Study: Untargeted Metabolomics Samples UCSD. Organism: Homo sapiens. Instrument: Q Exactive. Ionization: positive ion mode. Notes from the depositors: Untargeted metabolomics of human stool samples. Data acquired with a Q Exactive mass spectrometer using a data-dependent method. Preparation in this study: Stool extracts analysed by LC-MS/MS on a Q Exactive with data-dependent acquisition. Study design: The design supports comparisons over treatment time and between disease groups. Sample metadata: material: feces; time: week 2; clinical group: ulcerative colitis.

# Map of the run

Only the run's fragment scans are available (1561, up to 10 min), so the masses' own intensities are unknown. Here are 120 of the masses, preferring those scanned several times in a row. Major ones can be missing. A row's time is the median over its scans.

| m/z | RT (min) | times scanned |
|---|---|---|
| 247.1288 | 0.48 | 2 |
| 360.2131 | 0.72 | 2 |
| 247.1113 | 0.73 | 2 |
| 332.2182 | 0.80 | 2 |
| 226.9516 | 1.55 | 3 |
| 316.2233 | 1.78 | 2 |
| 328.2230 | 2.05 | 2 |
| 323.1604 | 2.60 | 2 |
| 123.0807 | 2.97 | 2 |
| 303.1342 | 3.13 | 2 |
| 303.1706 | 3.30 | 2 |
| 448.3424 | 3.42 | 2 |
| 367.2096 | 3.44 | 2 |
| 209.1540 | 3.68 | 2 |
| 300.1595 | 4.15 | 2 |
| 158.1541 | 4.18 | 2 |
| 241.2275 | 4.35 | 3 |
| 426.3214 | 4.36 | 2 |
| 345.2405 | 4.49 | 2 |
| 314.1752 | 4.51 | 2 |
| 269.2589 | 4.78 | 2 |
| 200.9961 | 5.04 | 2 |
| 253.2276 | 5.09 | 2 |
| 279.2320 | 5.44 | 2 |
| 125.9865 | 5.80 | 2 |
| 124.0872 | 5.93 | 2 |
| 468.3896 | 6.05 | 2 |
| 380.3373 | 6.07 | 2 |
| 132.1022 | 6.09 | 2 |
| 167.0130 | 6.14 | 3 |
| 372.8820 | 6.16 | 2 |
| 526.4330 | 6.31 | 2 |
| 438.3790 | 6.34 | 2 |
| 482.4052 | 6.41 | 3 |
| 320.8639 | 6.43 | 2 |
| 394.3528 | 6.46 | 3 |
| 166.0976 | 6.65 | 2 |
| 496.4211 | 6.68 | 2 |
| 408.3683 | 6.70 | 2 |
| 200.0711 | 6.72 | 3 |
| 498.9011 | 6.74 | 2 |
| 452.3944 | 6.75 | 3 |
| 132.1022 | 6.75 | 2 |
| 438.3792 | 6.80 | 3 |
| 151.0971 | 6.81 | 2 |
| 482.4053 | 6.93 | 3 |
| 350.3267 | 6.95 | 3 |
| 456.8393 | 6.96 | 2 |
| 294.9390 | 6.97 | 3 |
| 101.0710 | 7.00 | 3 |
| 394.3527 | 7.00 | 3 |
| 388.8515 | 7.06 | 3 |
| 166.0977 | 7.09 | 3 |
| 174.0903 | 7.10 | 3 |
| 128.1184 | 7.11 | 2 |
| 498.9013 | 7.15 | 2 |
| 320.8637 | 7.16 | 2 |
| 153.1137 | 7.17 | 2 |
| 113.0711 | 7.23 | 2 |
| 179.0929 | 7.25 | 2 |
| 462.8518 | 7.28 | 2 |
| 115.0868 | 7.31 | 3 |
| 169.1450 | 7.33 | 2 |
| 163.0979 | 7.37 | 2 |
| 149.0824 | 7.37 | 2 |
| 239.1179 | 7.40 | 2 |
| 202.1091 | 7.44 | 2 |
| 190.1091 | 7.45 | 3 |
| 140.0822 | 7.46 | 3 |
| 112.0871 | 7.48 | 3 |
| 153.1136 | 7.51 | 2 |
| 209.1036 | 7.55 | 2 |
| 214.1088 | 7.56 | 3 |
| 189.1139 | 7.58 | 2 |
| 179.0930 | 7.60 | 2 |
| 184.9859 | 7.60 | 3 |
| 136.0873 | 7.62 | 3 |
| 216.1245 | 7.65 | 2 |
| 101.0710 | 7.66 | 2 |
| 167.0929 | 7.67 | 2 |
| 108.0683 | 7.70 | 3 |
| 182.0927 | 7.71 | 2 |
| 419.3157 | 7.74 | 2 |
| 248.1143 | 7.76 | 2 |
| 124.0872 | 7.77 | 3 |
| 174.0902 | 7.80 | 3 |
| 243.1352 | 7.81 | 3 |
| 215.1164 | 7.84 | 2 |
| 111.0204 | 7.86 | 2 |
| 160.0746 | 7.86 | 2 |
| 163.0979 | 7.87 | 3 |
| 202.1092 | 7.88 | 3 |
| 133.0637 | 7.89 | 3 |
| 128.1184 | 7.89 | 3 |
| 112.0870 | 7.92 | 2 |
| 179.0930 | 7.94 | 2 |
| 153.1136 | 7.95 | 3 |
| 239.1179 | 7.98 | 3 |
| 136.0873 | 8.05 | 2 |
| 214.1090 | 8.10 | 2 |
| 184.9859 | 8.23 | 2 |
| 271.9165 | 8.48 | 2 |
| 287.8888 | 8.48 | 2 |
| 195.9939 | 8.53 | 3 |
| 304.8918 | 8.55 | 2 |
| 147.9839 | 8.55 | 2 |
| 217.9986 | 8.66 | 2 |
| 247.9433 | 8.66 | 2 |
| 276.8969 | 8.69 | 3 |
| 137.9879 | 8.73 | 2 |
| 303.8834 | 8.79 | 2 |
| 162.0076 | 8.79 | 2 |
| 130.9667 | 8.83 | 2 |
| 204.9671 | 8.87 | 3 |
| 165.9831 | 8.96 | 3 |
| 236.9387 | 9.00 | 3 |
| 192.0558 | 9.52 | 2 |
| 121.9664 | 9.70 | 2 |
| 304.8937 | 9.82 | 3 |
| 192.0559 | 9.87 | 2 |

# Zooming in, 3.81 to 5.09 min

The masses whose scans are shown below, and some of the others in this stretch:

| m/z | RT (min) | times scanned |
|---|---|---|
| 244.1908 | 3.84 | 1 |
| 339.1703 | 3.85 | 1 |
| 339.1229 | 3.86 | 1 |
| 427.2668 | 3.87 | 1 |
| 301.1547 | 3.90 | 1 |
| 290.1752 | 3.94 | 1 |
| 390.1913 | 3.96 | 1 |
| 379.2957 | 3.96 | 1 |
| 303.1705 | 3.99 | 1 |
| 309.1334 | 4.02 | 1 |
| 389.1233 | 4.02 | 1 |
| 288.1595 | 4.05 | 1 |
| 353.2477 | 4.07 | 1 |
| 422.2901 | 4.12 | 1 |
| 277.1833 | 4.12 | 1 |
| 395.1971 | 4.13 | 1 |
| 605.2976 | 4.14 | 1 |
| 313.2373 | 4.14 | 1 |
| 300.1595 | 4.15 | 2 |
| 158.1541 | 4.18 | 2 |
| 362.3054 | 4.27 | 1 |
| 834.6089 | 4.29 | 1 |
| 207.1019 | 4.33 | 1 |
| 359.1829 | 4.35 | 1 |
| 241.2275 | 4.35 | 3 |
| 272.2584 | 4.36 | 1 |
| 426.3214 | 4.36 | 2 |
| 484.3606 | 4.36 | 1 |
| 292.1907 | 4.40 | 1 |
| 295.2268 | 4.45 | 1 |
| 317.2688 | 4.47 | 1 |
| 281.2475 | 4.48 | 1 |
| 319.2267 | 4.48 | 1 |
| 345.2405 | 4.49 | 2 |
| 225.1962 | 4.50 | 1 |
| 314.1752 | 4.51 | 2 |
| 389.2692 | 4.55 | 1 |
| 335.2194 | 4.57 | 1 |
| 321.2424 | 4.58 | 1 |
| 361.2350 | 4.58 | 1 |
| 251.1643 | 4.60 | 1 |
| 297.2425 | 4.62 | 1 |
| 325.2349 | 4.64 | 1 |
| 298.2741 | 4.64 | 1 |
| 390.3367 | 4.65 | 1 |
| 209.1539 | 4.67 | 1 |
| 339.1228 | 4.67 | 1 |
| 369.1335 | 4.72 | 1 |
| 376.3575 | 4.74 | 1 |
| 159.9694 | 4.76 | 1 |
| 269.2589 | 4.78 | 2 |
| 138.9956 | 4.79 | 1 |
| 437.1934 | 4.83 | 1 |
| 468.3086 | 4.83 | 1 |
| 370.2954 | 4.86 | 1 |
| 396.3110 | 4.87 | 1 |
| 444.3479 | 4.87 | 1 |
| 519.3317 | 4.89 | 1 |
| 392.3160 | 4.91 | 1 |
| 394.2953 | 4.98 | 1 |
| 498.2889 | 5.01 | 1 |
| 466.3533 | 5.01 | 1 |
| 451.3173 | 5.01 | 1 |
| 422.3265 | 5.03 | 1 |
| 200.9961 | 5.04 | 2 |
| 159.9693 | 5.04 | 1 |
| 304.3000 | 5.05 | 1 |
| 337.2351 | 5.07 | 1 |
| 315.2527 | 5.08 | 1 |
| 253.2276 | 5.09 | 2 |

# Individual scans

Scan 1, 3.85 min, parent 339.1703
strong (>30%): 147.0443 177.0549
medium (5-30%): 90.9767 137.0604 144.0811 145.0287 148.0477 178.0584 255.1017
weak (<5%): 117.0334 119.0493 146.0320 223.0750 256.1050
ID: C20H23N2O3+; most likely C20H22N2O3 as [M+H]+. No structure assigned.
Peak assignments:
m/z 119.0493 C8H7O+
m/z 137.0604 C8H9O2+
m/z 144.0811 C10H10N+
m/z 145.0287 C9H5O2+
m/z 147.0443 C9H7O2+
m/z 177.0549 C10H9O3+
m/z 255.1017 C16H15O3+

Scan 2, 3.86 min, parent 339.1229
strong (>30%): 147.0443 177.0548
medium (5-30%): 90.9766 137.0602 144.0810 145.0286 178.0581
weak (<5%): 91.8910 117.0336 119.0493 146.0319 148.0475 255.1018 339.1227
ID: Tentative: Demethoxycurcumin (C20H18O5, [M+H]+), COc1cc(C=CC(=O)CC(=O)C=Cc2ccc(O)cc2)ccc1O, or a close isomer. Class: Phenylpropanoids and polyketides / Diarylheptanoids.
Peak assignments:
m/z 117.0336 C8H5O+
m/z 119.0493 C8H7O+
m/z 137.0602 C8H9O2+
m/z 145.0286 C9H5O2+
m/z 147.0443 C9H7O2+
m/z 177.0548 C10H9O3+
m/z 255.1018 C16H15O3+
m/z 339.1227 precursor

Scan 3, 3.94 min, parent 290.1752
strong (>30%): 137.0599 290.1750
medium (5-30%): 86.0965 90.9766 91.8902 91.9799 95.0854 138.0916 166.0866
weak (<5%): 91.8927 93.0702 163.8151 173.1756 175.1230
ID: Ion formula C17H24NO3+; adduct and structure open.
Peak assignments:
m/z 86.0965 C5H12N+
m/z 93.0702 C7H9+
m/z 95.0854 C7H11+
m/z 137.0599 C8H9O2+
m/z 138.0916 C8H12NO+
m/z 166.0866 C9H12NO2+
m/z 290.1750 precursor

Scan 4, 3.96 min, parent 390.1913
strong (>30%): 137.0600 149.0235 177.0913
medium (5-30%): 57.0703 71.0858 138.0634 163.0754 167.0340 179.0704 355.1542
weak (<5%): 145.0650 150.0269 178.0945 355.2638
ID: Tentatively Tetrahydrocurcumin, COc1cc(CCC(=O)CC(=O)CCc2ccc(O)c(OC)c2)ccc1O or a related isomer (C21H24O6, [M+NH4]+). Class: Diarylheptanoids.
Chance of each structure for C21H24O6 [M+NH4]+:
Tetrahydrocurcumin, COc1cc(CCC(=O)CC(=O)CCc2ccc(O)c(OC)c2)ccc1O, p=47%
COc1ccc(CCC(=O)CC(=O)CCc2ccc(O)c(OC)c2)cc1O, p=6%
5-hydroxy-1,7-bis(3-hydroxy-4-methoxyphenyl)hept-4-en-3-one, COc1ccc(CCC(=O)C=C(O)CCc2ccc(OC)c(O)c2)cc1O, p=6%
not listed, p=41%
Peak assignments:
m/z 57.0703 C4H9+
m/z 71.0858 C5H11+
m/z 137.0600 C8H9O2+
m/z 149.0235 C8H5O3+
m/z 163.0754 C10H11O2+
m/z 167.0340 C8H7O4+
m/z 177.0913 C11H13O2+
m/z 179.0704 C10H11O3+
m/z 355.1542 C21H23O5+

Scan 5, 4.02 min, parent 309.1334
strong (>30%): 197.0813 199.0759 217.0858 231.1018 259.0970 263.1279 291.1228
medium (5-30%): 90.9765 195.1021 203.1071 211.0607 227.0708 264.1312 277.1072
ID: C16H21O6+; most likely C16H20O6 as [M+H]+. No structure assigned.
Peak assignments:
m/z 195.1021 C11H15O3+
m/z 197.0813 C10H13O4+
m/z 199.0759 C13H11O2+
m/z 203.1071 C13H15O2+
m/z 211.0607 C10H11O5+
m/z 217.0858 C13H13O3+
m/z 227.0708 C14H11O3+
m/z 231.1018 C14H15O3+
m/z 259.0970 C15H15O4+
m/z 263.1279 C15H19O4+
m/z 277.1072 C15H17O5+
m/z 291.1228 C16H19O5+

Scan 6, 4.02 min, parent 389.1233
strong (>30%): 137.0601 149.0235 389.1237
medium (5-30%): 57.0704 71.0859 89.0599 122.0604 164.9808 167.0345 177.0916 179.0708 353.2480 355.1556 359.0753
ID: Tentative composition C20H21O8+.
Peak assignments:
m/z 57.0704 C4H9+
m/z 71.0859 C5H11+
m/z 89.0599 C4H9O2+
m/z 137.0601 C8H9O2+
m/z 149.0235 C8H5O3+
m/z 167.0345 C8H7O4+
m/z 177.0916 C11H13O2+
m/z 179.0708 C10H11O3+
m/z 389.1237 precursor

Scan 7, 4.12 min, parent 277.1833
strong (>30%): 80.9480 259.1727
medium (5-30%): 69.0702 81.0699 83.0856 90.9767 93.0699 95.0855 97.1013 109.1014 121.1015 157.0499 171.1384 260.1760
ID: C14H29O3S+; most likely C14H28O3S as [M+H]+. No structure assigned.
Peak assignments:
m/z 69.0702 C5H9+
m/z 81.0699 C6H9+
m/z 83.0856 C6H11+
m/z 93.0699 C7H9+
m/z 95.0855 C7H11+
m/z 97.1013 C7H13+
m/z 109.1014 C8H13+
m/z 121.1015 C9H13+
m/z 171.1384 C10H19O2+
m/z 259.1727 C14H27O2S+

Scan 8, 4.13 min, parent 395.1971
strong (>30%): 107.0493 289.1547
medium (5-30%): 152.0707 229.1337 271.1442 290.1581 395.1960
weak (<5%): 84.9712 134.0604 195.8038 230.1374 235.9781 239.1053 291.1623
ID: C23H27N2O4+; most likely C23H26N2O4 as [M+H]+. No structure assigned.
Peak assignments:
m/z 107.0493 C7H7O+
m/z 152.0707 C8H10NO2+
m/z 229.1337 C14H17N2O+
m/z 271.1442 C16H19N2O2+
m/z 289.1547 C16H21N2O3+
m/z 395.1960 precursor

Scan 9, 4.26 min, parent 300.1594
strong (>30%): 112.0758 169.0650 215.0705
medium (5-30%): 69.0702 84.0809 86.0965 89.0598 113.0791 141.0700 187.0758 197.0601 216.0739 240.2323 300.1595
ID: C18H22NO3+; most likely C18H21NO3 as [M+H]+. No structure assigned.
Chance of each structure for C18H21NO3 [M+H]+:
O=C(C=CC=CC=Cc1ccc(O)c(O)c1)N1CCCCC1, p=45%
O=C(CC=CC=Cc1ccc2c(c1)OCO2)N1CCCCC1, p=9%
not listed, p=46%
Peak assignments:
m/z 69.0702 C5H9+
m/z 84.0809 C5H10N+
m/z 86.0965 C5H12N+
m/z 112.0758 C6H10NO+
m/z 141.0700 C11H9+
m/z 169.0650 C12H9O+
m/z 187.0758 C12H11O2+
m/z 197.0601 C13H9O2+
m/z 215.0705 C13H11O3+
m/z 300.1595 precursor

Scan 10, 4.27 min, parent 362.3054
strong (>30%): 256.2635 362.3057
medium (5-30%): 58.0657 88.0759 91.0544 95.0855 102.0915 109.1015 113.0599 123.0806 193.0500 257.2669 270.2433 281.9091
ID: Ion formula C23H40NO2+; adduct and structure open.
Peak assignments:
m/z 58.0657 C3H8N+
m/z 88.0759 C4H10NO+
m/z 91.0544 C7H7+
m/z 95.0855 C7H11+
m/z 102.0915 C5H12NO+
m/z 109.1015 C8H13+
m/z 113.0599 C6H9O2+
m/z 123.0806 C8H11O+
m/z 256.2635 C16H34NO+
m/z 270.2433 C16H32NO2+
m/z 362.3057 precursor

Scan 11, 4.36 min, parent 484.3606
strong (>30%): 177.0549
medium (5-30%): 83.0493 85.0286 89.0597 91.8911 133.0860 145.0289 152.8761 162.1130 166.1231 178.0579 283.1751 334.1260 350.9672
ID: Formula candidates: C25H51NNaO6+, score 0.11. Low-mass fragments fit 166.1231 C10H16NO+, 162.1130 C7H16NO3+, 133.0860 C6H13O3+, 89.0597 C4H9O2+, 85.0286 C4H5O2+, 83.0493 C5H7O+. Possible markers: 89.0597 (polyethylene glycol unit).

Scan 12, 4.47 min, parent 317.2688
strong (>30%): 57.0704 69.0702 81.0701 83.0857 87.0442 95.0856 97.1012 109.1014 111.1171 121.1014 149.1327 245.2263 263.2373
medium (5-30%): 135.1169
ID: C18H37O4+; most likely C18H36O4 as [M+H]+. No structure assigned. Class: Fatty Acyls.
Peak assignments:
m/z 57.0704 C4H9+
m/z 69.0702 C5H9+
m/z 81.0701 C6H9+
m/z 83.0857 C6H11+
m/z 87.0442 C4H7O2+
m/z 95.0856 C7H11+
m/z 97.1012 C7H13+
m/z 109.1014 C8H13+
m/z 111.1171 C8H15+
m/z 121.1014 C9H13+
m/z 135.1169 C10H15+
m/z 149.1327 C11H17+
m/z 245.2263 C18H29+
m/z 263.2373 C18H31O+

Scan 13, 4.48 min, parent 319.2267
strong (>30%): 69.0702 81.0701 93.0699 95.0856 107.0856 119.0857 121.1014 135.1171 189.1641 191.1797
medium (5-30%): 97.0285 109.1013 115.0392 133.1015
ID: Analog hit: FA 18:3;O | [M+H-H2O]+ | delta +42.0106 | +C2H2O. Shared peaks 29, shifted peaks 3. That gives C20H31O3+. The formula is firmer than the structure.
Peak assignments:
m/z 69.0702 C5H9+
m/z 81.0701 C6H9+
m/z 93.0699 C7H9+
m/z 95.0856 C7H11+
m/z 97.0285 C5H5O2+
m/z 107.0856 C8H11+
m/z 109.1013 C8H13+
m/z 119.0857 C9H11+
m/z 121.1014 C9H13+
m/z 133.1015 C10H13+
m/z 135.1171 C10H15+

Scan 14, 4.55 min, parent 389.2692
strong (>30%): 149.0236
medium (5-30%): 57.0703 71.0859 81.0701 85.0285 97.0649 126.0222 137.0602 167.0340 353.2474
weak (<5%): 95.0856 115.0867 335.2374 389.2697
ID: C24H37O4+; most likely C24H36O4 as [M+H]+. No structure assigned.
Peak assignments:
m/z 57.0703 C4H9+
m/z 71.0859 C5H11+
m/z 81.0701 C6H9+
m/z 85.0285 C4H5O2+
m/z 95.0856 C7H11+
m/z 97.0649 C6H9O+
m/z 137.0602 C8H9O2+
m/z 149.0236 C8H5O3+
m/z 167.0340 C8H7O4+
m/z 335.2374 C24H31O+
m/z 353.2474 C24H33O2+
m/z 389.2697 precursor

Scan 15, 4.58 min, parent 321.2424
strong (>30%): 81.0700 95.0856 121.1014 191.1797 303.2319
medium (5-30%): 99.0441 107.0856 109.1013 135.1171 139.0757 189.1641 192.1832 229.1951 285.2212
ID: C20H33O3+; most likely C20H32O3 as [M+H]+. No structure assigned.
Peak assignments:
m/z 81.0700 C6H9+
m/z 95.0856 C7H11+
m/z 99.0441 C5H7O2+
m/z 107.0856 C8H11+
m/z 109.1013 C8H13+
m/z 121.1014 C9H13+
m/z 135.1171 C10H15+
m/z 139.0757 C8H11O2+
m/z 189.1641 C14H21+
m/z 191.1797 C14H23+
m/z 229.1951 C17H25+
m/z 285.2212 C20H29O+
m/z 303.2319 C20H31O2+

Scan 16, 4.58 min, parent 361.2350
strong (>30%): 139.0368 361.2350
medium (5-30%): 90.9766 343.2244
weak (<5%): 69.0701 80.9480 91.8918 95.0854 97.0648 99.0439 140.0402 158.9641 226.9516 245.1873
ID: C20H34NaO4+; most likely C20H34O4 as [M+Na]+. No structure assigned.
Peak assignments:
m/z 97.0648 C6H9O+
m/z 139.0368 C5H8NaO3+
m/z 245.1873 C15H26NaO+
m/z 343.2244 C20H32NaO3+
m/z 361.2350 precursor

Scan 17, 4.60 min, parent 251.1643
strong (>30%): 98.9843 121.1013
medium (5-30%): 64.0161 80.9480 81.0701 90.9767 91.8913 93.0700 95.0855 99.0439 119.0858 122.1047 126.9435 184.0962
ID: Low-mass fragments fit 121.1013 C9H13+, 119.0858 C9H11+, 99.0439 C5H7O2+, 95.0855 C7H11+, 93.0700 C7H9+, 81.0701 C6H9+.

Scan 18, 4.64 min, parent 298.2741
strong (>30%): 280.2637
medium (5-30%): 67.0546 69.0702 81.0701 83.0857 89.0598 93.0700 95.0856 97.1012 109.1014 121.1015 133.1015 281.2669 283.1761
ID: Ion formula C18H36NO2+; adduct and structure open.
Peak assignments:
m/z 67.0546 C5H7+
m/z 69.0702 C5H9+
m/z 81.0701 C6H9+
m/z 83.0857 C6H11+
m/z 93.0700 C7H9+
m/z 95.0856 C7H11+
m/z 97.1012 C7H13+
m/z 109.1014 C8H13+
m/z 121.1015 C9H13+
m/z 133.1015 C10H13+
m/z 280.2637 C18H34NO+

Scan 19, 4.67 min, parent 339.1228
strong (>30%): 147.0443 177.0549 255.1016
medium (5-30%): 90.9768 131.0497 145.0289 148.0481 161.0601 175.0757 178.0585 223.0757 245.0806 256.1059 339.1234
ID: Demethoxycurcumin, C20H18O5, [M+H]+, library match (level 2). SMILES COc1cc(C=CC(=O)CC(=O)C=Cc2ccc(O)cc2)ccc1O. Class: Diarylheptanoids.
Peak assignments:
m/z 131.0497 C9H7O+
m/z 145.0289 C9H5O2+
m/z 147.0443 C9H7O2+ coumaroyl acylium
m/z 161.0601 C10H9O2+
m/z 175.0757 C11H11O2+
m/z 177.0549 C10H9O3+ feruloyl acylium
m/z 223.0757 C15H11O2+
m/z 245.0806 C14H13O4+
m/z 255.1016 C16H15O3+
m/z 339.1234 precursor

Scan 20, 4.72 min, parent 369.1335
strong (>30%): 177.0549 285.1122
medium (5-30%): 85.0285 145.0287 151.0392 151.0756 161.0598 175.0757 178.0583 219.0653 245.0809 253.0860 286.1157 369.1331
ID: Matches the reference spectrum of curcumin. Formula C21H20O6, ion [M+H]+, structure COc1cc(C=CC(=O)CC(=O)C=Cc2ccc(O)c(OC)c2)ccc1O. Ambiguous: COc1cc(C=CC(=O)C=C(O)C=Cc2ccc(O)c(OC)c2)ccc1O fits too. Belongs to Phenylpropanoids and polyketides / Diarylheptanoids.
Peak assignments:
m/z 145.0287 C9H5O2+
m/z 151.0392 C8H7O3+
m/z 151.0756 C9H11O2+
m/z 161.0598 C10H9O2+
m/z 175.0757 C11H11O2+
m/z 177.0549 C10H9O3+
m/z 219.0653 C12H11O4+
m/z 245.0809 C14H13O4+
m/z 253.0860 C16H13O3+
m/z 285.1122 C17H17O4+
m/z 369.1331 precursor

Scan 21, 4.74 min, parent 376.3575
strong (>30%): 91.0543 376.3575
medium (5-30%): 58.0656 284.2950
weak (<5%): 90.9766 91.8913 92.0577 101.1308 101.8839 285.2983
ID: C25H46NO+; most likely C25H46NO as [M]+. No structure assigned. Class: Benzene and substituted derivatives.
Chance of each structure for C25H46NO [M]+:
C[N+](C)(CCCCCCCCCCCCCCCCO)Cc1ccccc1 (in silico), p=18%
not listed, p=82%
Peak assignments:
m/z 58.0656 C3H8N+
m/z 91.0543 C7H7+
m/z 284.2950 C18H38NO+
m/z 376.3575 precursor

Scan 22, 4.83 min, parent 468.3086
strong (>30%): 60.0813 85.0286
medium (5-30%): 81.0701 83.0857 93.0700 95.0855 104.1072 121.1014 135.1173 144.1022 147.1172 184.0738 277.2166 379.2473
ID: Tentative composition C22H47NO7P+.
Peak assignments:
m/z 81.0701 C6H9+
m/z 83.0857 C6H11+
m/z 85.0286 C4H5O2+
m/z 93.0700 C7H9+
m/z 95.0855 C7H11+
m/z 121.1014 C9H13+
m/z 135.1173 C10H15+
m/z 147.1172 C11H15+
m/z 184.0738 C5H15NO4P+

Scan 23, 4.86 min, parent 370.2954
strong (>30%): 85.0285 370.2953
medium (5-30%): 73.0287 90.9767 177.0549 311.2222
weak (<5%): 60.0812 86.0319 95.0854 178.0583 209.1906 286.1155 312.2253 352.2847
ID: acylcarnitine; CAR 14:1; C21H39NO4; [M+H]+.
Peak assignments:
m/z 60.0812 C3H10N+
m/z 73.0287 C3H5O2+
m/z 85.0285 C4H5O2+
m/z 95.0854 C7H11+
m/z 311.2222 C18H31O4+
m/z 370.2953 precursor

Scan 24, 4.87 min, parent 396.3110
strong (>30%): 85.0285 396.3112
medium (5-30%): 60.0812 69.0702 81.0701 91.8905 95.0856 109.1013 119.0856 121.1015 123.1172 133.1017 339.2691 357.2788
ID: Ion formula C23H42NO4+; adduct and structure open. Class: Fatty Acyls.
Peak assignments:
m/z 60.0812 C3H10N+
m/z 69.0702 C5H9+
m/z 81.0701 C6H9+
m/z 85.0285 C4H5O2+
m/z 95.0856 C7H11+
m/z 109.1013 C8H13+
m/z 119.0856 C9H11+
m/z 121.1015 C9H13+
m/z 123.1172 C9H15+
m/z 133.1017 C10H13+
m/z 396.3112 precursor

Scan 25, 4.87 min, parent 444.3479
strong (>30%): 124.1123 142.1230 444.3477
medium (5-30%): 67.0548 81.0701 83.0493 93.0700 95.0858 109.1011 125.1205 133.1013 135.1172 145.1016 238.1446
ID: Tentative composition C28H46NO3+.
Peak assignments:
m/z 67.0548 C5H7+
m/z 81.0701 C6H9+
m/z 83.0493 C5H7O+
m/z 93.0700 C7H9+
m/z 95.0858 C7H11+
m/z 109.1011 C8H13+
m/z 124.1123 C8H14N+
m/z 133.1013 C10H13+
m/z 135.1172 C10H15+
m/z 142.1230 C8H16NO+
m/z 145.1016 C11H13+
m/z 238.1446 C13H20NO3+
m/z 444.3477 precursor

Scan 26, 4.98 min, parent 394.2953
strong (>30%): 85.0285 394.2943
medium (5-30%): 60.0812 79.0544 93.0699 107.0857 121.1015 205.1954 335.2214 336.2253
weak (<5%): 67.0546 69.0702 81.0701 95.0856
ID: acylcarnitine; CAR 16:3; C23H39NO4; [M+H]+.
Peak assignments:
m/z 60.0812 C3H10N+
m/z 67.0546 C5H7+
m/z 79.0544 C6H7+
m/z 81.0701 C6H9+
m/z 85.0285 C4H5O2+
m/z 93.0699 C7H9+
m/z 95.0856 C7H11+
m/z 107.0857 C8H11+
m/z 121.1015 C9H13+
m/z 205.1954 C15H25+
m/z 335.2214 C20H31O4+
m/z 394.2943 precursor

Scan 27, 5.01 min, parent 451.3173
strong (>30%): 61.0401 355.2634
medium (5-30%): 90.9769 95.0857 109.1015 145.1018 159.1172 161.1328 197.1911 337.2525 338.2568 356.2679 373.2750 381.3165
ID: Formula candidates: C25H43N2O5+, score 0.46. Low-mass fragments fit 161.1328 C12H17+, 159.1172 C12H15+, 145.1018 C11H13+, 109.1015 C8H13+, 95.0857 C7H11+.

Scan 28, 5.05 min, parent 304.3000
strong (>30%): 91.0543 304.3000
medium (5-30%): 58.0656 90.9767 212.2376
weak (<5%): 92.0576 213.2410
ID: Ion formula C21H38N+; adduct and structure open. Class: Benzene and substituted derivatives.
Peak assignments:
m/z 58.0656 C3H8N+
m/z 91.0543 C7H7+
m/z 212.2376 C14H30N+
m/z 304.3000 precursor

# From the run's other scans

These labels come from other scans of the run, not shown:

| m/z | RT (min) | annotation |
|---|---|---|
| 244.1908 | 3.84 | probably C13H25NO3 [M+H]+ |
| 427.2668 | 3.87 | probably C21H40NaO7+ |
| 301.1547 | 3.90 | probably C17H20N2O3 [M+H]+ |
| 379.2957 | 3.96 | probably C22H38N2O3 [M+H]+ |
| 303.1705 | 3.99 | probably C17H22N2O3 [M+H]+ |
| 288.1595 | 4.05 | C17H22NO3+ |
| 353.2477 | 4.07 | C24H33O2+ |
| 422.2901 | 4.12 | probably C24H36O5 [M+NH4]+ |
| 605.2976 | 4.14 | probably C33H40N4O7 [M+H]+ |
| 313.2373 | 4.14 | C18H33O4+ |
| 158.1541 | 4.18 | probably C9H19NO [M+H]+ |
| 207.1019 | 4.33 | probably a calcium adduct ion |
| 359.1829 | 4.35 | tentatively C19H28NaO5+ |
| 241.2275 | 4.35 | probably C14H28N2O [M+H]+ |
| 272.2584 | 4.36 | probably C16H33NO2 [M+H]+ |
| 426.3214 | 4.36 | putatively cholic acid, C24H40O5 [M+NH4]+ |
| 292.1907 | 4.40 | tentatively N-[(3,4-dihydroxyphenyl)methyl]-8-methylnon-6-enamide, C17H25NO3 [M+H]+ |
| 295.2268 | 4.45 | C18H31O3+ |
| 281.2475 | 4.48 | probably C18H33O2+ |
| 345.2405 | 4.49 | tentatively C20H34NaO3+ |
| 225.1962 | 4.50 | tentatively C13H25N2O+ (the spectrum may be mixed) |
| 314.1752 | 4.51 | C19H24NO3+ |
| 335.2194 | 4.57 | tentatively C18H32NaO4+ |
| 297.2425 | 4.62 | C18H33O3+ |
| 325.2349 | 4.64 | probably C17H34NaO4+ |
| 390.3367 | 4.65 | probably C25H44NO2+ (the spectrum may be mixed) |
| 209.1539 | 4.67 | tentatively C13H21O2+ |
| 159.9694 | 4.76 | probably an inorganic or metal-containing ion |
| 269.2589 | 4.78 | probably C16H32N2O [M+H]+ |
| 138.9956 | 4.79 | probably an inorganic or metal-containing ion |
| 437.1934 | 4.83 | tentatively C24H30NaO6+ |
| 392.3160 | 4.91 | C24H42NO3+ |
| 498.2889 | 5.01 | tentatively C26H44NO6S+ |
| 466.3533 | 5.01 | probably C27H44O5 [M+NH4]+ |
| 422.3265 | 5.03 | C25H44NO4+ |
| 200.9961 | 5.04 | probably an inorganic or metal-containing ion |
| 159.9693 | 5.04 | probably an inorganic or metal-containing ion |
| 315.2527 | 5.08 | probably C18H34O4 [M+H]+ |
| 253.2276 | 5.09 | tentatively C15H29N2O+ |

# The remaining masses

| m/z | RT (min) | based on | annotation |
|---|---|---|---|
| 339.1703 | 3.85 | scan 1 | probably C20H22N2O3 [M+H]+ |
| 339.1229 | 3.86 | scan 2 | tentatively Demethoxycurcumin or an isomer, C20H18O5 [M+H]+ |
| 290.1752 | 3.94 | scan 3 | C17H24NO3+ |
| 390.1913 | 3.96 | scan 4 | tentatively Tetrahydrocurcumin or an isomer, C21H24O6 [M+NH4]+ |
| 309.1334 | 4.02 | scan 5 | probably C16H20O6 [M+H]+ |
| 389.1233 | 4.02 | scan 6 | tentatively C20H21O8+ |
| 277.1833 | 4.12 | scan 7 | probably C14H28O3S [M+H]+ |
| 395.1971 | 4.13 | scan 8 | probably C23H26N2O4 [M+H]+ |
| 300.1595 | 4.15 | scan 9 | probably C18H21NO3 [M+H]+ |
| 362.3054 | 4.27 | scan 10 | C23H40NO2+ |
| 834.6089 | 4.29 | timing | probably [2M+NH4]+ of the molecule that gives 426.3214 (putatively cholic acid) |
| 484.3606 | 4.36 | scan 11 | unknown |
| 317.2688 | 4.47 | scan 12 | probably C18H36O4 [M+H]+ |
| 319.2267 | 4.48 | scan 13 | C20H31O3+ |
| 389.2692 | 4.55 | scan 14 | probably C24H36O4 [M+H]+ |
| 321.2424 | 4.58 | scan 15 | probably C20H32O3 [M+H]+ |
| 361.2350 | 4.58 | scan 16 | probably C20H34O4 [M+Na]+ |
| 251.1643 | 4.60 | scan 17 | unknown |
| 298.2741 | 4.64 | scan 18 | C18H36NO2+ |
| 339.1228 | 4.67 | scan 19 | putatively Demethoxycurcumin, C20H18O5 [M+H]+ |
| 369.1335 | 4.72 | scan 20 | putatively curcumin or an isomer, C21H20O6 [M+H]+ |
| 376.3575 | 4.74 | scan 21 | probably C25H46NO [M]+ |
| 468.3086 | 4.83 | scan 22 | tentatively C22H47NO7P+ |
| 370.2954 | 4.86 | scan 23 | CAR 14:1, C21H39NO4 [M+H]+ |
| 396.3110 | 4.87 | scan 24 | C23H42NO4+ |
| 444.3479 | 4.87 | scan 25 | tentatively C28H46NO3+ |
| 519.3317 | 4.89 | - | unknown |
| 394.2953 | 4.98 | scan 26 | CAR 16:3, C23H39NO4 [M+H]+ |
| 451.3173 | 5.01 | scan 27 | unknown |
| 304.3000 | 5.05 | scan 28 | C21H38N+ |
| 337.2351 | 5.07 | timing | probably [M+Na]+ of the molecule that gives 315.2527 (C18H34O4) |

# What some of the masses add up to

- At 4.36 min, 2 masses probably come from one molecule, putatively cholic acid (C24H40O5): 426.3214 [M+NH4]+ and 834.6089 [2M+NH4]+.
- At 5.08 min, 2 masses probably come from one molecule, C18H34O4: 315.2527 [M+H]+ and 337.2351 [M+Na]+.